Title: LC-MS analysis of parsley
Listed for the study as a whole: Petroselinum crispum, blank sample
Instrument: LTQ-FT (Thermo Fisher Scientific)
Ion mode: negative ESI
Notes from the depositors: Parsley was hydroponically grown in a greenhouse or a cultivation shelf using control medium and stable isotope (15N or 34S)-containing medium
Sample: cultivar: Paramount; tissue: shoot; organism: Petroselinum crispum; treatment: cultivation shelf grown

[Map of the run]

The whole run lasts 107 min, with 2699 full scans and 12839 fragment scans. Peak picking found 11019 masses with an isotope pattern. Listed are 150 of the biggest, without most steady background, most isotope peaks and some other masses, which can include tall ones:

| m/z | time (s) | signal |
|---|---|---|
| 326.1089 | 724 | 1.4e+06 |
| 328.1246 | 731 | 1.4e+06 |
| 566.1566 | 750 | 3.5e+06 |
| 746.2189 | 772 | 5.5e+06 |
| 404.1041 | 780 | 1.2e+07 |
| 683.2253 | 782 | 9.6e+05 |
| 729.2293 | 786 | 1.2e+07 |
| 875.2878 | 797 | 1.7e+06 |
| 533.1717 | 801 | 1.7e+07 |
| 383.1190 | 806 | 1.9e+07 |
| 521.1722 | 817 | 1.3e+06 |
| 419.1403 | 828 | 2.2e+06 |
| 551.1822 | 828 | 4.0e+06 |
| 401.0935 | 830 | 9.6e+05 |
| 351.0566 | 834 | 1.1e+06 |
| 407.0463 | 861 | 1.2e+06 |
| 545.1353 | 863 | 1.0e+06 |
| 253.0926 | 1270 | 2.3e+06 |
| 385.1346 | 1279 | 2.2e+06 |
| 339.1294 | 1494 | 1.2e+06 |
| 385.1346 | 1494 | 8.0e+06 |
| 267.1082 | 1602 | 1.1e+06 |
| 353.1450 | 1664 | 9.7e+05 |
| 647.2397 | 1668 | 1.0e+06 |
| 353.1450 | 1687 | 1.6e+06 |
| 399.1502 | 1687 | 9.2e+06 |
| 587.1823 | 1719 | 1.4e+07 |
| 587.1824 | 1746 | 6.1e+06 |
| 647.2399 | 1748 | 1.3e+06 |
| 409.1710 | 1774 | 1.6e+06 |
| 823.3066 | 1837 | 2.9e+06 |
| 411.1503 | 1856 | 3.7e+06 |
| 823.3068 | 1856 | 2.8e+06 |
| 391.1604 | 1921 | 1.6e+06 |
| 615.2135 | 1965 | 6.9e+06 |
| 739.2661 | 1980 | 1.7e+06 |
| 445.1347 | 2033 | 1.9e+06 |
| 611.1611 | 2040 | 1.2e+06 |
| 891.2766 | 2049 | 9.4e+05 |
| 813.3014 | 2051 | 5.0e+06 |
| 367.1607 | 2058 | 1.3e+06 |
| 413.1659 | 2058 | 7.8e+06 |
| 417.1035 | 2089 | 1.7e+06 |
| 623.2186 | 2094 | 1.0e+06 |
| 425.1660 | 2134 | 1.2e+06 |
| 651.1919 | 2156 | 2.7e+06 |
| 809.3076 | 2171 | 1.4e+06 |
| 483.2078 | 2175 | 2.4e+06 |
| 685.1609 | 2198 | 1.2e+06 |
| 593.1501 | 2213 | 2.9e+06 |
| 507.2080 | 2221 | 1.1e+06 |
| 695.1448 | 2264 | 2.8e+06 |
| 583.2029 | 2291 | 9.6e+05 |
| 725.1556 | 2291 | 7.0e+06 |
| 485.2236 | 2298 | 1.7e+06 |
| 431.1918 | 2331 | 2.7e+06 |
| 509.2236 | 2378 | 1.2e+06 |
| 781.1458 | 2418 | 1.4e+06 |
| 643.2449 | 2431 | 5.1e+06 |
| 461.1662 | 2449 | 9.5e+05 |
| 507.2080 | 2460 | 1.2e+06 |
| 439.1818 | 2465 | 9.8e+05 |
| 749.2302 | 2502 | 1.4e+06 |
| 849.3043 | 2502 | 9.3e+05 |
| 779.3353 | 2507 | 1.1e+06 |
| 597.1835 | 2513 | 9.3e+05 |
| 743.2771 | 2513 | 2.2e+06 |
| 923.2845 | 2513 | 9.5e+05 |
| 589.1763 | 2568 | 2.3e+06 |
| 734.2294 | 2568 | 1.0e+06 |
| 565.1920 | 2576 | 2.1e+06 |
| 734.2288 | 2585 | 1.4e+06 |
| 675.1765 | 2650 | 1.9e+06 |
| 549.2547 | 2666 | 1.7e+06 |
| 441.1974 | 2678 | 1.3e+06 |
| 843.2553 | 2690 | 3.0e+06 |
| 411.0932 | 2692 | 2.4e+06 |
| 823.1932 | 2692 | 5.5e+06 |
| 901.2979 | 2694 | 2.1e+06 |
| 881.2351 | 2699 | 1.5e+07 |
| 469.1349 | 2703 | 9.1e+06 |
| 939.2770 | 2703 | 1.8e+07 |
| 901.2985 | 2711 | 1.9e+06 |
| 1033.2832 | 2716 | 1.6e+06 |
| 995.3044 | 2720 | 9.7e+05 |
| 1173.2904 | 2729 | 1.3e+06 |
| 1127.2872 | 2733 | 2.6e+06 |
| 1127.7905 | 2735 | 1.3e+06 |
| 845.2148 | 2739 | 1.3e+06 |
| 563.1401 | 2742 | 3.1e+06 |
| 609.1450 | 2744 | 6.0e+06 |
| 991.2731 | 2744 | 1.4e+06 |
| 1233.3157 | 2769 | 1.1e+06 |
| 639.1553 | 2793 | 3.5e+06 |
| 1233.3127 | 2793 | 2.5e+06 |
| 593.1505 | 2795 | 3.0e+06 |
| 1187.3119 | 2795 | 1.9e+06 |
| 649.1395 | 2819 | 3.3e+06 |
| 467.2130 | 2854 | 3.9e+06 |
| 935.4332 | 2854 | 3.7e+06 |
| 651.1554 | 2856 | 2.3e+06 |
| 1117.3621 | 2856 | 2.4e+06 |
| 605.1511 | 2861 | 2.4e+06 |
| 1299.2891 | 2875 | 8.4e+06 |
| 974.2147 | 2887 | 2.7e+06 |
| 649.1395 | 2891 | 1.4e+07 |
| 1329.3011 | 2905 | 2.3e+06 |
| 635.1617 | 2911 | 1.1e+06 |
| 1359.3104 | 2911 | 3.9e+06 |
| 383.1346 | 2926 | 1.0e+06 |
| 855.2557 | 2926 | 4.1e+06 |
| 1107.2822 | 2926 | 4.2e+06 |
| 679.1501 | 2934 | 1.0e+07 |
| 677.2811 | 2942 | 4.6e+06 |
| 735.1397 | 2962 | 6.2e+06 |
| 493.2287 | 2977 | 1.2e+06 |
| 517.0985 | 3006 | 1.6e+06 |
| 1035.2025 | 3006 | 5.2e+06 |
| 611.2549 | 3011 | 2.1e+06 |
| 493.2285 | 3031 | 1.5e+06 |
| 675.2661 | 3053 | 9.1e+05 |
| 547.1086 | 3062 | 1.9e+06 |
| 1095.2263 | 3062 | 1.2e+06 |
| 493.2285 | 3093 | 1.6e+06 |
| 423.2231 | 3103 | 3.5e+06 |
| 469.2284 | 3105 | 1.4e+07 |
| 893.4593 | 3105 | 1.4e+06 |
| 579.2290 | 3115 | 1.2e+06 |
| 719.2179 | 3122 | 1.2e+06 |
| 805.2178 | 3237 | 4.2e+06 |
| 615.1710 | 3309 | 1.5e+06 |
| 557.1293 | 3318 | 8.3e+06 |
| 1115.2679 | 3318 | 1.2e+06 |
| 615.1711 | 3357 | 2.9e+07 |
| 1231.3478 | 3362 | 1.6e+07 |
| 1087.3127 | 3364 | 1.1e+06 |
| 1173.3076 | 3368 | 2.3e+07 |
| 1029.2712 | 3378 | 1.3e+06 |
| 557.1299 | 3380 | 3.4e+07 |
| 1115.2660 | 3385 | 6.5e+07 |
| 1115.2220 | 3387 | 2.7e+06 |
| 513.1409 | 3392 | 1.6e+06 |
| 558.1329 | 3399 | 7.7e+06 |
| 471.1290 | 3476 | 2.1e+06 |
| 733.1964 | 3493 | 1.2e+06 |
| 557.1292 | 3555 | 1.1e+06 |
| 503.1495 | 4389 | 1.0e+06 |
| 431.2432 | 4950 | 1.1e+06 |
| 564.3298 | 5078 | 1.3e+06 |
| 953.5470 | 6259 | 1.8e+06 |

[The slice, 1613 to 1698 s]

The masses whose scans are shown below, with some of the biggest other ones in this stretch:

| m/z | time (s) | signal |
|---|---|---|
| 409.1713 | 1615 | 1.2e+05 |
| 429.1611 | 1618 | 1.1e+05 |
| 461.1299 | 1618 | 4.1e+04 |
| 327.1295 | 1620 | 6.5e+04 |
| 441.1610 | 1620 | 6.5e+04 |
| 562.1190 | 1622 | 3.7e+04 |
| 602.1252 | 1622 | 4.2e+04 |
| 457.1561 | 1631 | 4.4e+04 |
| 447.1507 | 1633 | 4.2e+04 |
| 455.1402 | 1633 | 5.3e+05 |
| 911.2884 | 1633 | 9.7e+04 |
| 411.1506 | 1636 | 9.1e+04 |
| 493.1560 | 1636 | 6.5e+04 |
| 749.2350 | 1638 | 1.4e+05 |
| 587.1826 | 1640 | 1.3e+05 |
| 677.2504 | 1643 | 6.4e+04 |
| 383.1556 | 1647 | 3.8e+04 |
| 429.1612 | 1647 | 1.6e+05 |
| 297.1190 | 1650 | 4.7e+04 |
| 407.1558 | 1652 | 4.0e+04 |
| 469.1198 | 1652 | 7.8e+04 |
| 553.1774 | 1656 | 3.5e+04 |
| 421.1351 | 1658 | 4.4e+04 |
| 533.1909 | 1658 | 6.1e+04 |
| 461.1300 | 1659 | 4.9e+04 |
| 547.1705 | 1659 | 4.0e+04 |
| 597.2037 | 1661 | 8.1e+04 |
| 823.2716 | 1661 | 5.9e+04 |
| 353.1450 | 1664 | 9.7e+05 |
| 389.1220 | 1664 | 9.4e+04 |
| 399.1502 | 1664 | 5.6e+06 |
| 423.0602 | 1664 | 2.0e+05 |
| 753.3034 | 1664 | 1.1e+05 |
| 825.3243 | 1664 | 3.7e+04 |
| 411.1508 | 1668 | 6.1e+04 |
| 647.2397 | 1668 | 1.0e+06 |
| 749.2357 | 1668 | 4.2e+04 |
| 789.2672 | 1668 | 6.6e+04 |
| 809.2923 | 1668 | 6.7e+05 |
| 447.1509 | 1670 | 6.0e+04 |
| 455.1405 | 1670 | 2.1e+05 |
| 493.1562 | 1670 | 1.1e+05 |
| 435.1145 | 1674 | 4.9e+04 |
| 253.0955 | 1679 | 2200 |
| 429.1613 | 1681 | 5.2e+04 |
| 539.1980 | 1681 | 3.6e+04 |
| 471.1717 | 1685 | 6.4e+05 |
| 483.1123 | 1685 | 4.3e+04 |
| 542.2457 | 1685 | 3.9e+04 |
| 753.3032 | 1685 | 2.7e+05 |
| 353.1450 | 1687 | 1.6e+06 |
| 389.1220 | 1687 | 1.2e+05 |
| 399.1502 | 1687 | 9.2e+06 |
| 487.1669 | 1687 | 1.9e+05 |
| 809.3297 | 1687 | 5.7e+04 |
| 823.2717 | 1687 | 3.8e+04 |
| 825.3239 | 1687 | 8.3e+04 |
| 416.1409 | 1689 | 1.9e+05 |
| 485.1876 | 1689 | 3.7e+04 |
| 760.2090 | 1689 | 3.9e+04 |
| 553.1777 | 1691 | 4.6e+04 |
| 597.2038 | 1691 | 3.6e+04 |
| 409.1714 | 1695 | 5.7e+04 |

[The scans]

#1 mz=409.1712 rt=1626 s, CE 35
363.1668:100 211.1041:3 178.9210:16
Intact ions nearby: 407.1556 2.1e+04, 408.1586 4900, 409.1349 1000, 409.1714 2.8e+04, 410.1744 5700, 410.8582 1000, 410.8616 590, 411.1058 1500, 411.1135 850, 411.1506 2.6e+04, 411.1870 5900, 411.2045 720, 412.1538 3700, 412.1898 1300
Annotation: Composition C17H29O11-; not identified further. (p = 0.94).
Peak assignments:
  363.1668: C16H27O9- (CH2O2 lost)

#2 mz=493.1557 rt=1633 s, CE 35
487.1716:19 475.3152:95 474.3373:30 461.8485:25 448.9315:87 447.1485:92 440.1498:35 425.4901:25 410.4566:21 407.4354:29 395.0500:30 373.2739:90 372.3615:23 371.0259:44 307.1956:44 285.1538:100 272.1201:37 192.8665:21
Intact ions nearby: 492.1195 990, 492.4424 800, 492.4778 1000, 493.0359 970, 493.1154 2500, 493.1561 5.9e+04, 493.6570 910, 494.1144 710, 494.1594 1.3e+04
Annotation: Ion formula probably C20H29O14-. Much of the strong signal is not assigned to this ion.

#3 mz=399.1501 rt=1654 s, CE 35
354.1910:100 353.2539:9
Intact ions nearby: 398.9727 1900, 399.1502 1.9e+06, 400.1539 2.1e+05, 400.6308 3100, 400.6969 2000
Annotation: Ion formula probably C15H27O12-. This scan alone may not settle the call. Much of the strong signal is not assigned to this ion.

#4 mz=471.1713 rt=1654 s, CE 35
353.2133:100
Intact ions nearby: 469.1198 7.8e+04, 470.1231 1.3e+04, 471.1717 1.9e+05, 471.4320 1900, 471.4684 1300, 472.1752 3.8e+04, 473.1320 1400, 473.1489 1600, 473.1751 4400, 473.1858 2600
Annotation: Ion formula probably C18H31O14-. This scan alone may not settle the call. Much of the strong signal is not assigned to this ion.

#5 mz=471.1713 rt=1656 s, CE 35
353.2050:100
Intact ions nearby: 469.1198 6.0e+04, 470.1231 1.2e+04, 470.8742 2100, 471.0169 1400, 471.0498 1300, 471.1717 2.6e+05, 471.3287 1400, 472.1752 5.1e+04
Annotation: Ion formula probably C18H31O14-. This scan alone may not settle the call. Much of the strong signal is not assigned to this ion.

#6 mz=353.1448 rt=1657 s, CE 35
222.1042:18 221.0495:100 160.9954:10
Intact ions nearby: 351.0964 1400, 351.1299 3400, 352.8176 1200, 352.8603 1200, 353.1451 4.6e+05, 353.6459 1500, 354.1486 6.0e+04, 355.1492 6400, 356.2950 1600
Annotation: Elutes with scan 3, and together they fit one molecule, C14H26O10, as [M+HCOO]- there and [M-H]- here. So this ion is probably C14H25O10-.

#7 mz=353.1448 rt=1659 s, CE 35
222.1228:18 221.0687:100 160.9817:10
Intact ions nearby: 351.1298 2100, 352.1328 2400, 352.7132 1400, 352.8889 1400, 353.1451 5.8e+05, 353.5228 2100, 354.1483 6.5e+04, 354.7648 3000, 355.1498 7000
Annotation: Elutes with scan 3, and together they fit one molecule, C14H26O10, as [M+HCOO]- there and [M-H]- here. So this ion is probably C14H25O10-.

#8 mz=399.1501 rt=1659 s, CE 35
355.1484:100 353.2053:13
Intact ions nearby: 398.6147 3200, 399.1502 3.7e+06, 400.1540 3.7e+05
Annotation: Ion formula probably C15H27O12-. This scan alone may not settle the call. Much of the strong signal is not assigned to this ion.

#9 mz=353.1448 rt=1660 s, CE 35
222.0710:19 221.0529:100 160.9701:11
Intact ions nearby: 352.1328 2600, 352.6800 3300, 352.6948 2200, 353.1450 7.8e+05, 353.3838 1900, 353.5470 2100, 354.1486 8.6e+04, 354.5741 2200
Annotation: Elutes with scan 3, and the two masses fit one molecule, C14H26O10, as [M+HCOO]- there and [M-H]- here. That would make the ion C14H25O10-.

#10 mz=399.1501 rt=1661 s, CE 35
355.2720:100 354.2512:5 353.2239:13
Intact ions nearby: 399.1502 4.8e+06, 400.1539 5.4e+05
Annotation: Ion formula probably C15H27O12-. This scan alone may not settle the call. Much of the strong signal is not assigned to this ion.

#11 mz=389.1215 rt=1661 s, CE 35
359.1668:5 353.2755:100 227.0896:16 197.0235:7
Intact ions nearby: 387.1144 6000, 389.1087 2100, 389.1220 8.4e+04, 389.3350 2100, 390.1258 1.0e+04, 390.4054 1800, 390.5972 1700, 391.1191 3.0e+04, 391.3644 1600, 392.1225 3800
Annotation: Appears at about the same time as scan 3, and together they fit one molecule, C14H26O10, as [M+HCOO]- there and [M+Cl]- here. The ion is then C14H26ClO10-.

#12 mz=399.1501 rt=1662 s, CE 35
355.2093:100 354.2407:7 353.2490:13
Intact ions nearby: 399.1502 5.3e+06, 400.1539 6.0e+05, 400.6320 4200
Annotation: Ion formula probably C15H27O12-. This scan alone may not settle the call. Much of the strong signal is not assigned to this ion.

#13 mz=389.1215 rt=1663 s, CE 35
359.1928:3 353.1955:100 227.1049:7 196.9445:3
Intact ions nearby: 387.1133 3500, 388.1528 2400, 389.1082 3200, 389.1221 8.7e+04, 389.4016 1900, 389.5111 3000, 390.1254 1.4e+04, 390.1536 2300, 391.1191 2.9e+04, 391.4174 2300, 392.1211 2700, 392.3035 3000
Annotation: Appears at about the same time as scan 3, and the two masses fit one molecule, C14H26O10, as [M+HCOO]- there and [M+Cl]- here. The ion is then C14H26ClO10-.

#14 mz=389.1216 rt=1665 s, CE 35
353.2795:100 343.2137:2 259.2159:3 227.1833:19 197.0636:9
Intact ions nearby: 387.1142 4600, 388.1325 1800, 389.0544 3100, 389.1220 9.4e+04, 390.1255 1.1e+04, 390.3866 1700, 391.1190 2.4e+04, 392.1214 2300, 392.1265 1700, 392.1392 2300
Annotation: Comes out with scan 3, and together they fit one molecule, C14H26O10, as [M+HCOO]- there and [M+Cl]- here. The ion is then C14H26ClO10-.

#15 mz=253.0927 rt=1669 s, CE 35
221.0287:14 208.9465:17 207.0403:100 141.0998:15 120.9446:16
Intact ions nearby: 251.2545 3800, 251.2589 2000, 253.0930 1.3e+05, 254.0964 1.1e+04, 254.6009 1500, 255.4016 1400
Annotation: Ion formula probably C9H17O8-. This scan alone may not settle the call. Much of the strong signal is not assigned to this ion.

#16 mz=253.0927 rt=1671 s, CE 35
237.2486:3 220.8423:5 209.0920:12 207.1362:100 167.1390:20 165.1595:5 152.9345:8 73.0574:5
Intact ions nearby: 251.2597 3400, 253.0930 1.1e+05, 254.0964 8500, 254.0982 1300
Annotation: Ion formula probably C9H17O8-. Much of the strong signal is not assigned to this ion.

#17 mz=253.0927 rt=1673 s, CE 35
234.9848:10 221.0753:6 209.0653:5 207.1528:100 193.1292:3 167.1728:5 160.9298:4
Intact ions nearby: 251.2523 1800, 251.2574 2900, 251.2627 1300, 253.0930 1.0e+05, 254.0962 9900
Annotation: Ion formula probably C9H17O8-. Much of the strong signal is not assigned to this ion.

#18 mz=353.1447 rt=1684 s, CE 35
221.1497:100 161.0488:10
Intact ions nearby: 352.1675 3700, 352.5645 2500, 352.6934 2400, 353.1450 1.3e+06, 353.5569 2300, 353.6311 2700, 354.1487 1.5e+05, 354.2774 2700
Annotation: Ion formula probably C14H25O10-. This scan alone may not settle the call. Much of the strong signal is not assigned to this ion.

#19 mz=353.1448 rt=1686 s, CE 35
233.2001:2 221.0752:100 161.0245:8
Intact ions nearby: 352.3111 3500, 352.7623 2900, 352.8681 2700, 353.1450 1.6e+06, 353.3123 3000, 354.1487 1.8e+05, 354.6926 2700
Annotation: Ion formula probably C14H25O10-. This scan alone may not settle the call. Much of the strong signal is not assigned to this ion.

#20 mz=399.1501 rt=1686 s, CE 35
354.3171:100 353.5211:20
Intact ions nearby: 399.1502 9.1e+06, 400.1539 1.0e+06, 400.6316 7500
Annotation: Appears at about the same time as scan 18, and the two masses fit one molecule, C14H26O10, as [M-H]- there and [M+HCOO]- here. So this ion is probably C15H27O12-.

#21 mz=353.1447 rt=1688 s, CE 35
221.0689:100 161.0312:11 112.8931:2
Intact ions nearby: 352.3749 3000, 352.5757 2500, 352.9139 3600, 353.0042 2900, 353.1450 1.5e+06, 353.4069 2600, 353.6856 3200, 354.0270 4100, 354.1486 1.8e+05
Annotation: Ion formula probably C14H25O10-. Much of the strong signal is not assigned to this ion.

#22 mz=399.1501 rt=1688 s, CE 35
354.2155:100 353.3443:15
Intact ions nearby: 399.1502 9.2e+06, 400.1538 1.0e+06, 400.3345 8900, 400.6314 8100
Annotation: Comes out with scan 18, and the two masses fit one molecule, C14H26O10, as [M-H]- there and [M+HCOO]- here. That would make the ion C15H27O12-.

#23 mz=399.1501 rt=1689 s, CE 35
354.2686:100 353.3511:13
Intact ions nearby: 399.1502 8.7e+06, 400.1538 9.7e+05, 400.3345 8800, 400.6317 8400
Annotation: Appears at about the same time as scan 18, and the two masses fit one molecule, C14H26O10, as [M-H]- there and [M+HCOO]- here. The ion is then C15H27O12-.

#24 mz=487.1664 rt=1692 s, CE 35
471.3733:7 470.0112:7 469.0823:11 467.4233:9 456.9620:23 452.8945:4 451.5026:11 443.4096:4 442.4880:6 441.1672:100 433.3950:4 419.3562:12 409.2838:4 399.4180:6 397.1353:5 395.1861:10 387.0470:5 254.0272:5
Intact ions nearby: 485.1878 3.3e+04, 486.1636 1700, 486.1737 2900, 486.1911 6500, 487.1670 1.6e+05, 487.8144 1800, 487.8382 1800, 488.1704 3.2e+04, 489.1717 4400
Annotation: Ion formula probably C18H31O15-.

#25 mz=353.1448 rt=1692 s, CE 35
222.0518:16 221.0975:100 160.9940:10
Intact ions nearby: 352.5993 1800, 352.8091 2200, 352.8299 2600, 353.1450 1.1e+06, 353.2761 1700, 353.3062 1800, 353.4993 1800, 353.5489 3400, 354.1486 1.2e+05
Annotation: Ion formula probably C14H25O10-. This scan alone may not settle the call. Much of the strong signal is not assigned to this ion.

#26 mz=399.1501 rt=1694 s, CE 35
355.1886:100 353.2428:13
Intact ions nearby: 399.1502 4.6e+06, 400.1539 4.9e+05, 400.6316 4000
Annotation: Elutes with scan 18, and the two masses fit one molecule, C14H26O10, as [M-H]- there and [M+HCOO]- here. That would make the ion C15H27O12-.

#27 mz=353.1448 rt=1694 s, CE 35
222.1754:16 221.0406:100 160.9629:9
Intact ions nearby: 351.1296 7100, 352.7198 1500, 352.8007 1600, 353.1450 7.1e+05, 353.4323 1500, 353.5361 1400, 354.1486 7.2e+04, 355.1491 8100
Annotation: Ion formula probably C14H25O10-. This scan alone may not settle the call. Much of the strong signal is not assigned to this ion.

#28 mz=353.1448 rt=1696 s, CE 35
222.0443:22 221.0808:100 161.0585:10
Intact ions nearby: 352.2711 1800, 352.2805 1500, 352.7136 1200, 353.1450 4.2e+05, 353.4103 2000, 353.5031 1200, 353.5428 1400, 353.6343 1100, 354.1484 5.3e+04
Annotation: Composition C14H25O10-; not identified further. This scan alone may not settle the call.

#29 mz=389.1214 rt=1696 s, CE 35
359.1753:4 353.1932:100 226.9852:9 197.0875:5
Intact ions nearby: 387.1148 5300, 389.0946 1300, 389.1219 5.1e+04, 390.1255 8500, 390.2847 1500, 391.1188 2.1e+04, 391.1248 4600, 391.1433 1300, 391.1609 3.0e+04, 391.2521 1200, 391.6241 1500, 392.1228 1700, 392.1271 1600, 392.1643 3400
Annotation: Comes out with scan 18, and together they fit one molecule, C14H26O10, as [M-H]- there and [M+Cl]- here. The ion is then C14H26ClO10-.

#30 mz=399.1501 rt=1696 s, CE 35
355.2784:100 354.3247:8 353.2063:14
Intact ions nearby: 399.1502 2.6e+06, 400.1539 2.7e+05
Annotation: This mass peaks at the same time as that of scan 18, and together they fit one molecule, C14H26O10, as [M-H]- there and [M+HCOO]- here. So this ion is probably C15H27O12-.

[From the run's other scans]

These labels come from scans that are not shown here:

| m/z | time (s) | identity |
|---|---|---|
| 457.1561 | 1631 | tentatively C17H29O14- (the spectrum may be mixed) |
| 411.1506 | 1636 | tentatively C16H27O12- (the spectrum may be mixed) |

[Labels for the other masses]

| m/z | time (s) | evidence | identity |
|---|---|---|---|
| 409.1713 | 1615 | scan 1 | C17H29O11- |
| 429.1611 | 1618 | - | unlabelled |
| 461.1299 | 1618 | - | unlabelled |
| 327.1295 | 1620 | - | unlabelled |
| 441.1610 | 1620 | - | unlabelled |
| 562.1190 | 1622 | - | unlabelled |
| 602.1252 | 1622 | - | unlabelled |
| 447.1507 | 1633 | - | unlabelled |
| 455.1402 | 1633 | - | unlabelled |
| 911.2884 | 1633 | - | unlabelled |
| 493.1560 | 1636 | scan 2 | tentatively C20H29O14- (the spectrum may be mixed) |
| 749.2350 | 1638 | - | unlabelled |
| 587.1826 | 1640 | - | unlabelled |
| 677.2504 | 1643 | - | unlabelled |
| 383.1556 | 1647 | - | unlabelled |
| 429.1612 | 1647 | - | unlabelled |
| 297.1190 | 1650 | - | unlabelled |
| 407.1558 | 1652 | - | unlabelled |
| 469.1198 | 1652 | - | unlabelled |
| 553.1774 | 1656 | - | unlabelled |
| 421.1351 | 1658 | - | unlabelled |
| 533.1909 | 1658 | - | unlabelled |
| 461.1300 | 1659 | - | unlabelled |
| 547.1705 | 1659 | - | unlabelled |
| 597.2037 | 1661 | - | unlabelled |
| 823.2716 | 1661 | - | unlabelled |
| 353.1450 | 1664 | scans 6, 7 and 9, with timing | probably [M-H]- of the molecule that gives 399.1502 (tentatively C14H26O10) |
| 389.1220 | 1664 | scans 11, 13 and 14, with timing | probably [M+Cl]- of the molecule that gives 399.1502 (tentatively C14H26O10) |
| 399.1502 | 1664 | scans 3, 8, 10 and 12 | tentatively C15H27O12- (the spectrum may be mixed), which with 353.1450 and 389.1220 fits [M+HCOO]- of C14H26O10 |
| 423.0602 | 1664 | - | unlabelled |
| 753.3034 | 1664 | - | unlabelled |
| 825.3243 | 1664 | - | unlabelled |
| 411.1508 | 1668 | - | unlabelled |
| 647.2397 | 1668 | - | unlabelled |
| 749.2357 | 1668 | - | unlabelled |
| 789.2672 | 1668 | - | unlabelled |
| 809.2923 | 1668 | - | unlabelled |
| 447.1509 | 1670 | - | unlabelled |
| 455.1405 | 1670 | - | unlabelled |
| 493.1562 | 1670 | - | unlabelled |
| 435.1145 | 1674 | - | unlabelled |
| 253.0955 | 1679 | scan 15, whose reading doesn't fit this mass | unlabelled |
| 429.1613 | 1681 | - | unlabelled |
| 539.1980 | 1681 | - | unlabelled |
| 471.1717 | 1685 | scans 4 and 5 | tentatively C18H31O14- (the spectrum may be mixed) |
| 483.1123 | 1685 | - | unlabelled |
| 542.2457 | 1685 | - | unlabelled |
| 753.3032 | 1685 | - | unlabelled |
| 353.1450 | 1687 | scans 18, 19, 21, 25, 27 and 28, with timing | probably [M-H]- of the molecule that gives 399.1502 (tentatively C14H26O10) |
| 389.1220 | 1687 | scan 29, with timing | probably [M+Cl]- of the molecule that gives 399.1502 (tentatively C14H26O10) |
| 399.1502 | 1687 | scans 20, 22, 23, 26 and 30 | tentatively C15H27O12- (the spectrum may be mixed), which with 353.1450, 389.1220 and 416.1409 fits [M+HCOO]- of C14H26O10 |
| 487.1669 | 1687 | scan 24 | tentatively C18H31O15- |
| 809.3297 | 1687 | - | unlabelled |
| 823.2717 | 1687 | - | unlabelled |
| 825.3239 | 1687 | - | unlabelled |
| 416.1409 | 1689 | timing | probably [M+NO3]- of the molecule that gives 399.1502 (tentatively C14H26O10) |
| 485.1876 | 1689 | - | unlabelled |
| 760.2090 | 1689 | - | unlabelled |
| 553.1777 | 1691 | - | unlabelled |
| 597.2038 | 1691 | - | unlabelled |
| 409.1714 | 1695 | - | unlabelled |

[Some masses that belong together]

- At 1664 s, 3 masses probably come from one molecule, C14H26O10: 399.1502 [M+HCOO]-, 353.1450 [M-H]- and 389.1220 [M+Cl]-.
- At 1687 s, 4 masses probably come from one molecule, C14H26O10: 399.1502 [M+HCOO]-, 353.1450 [M-H]-, 389.1220 [M+Cl]- and 416.1409 [M+NO3]-.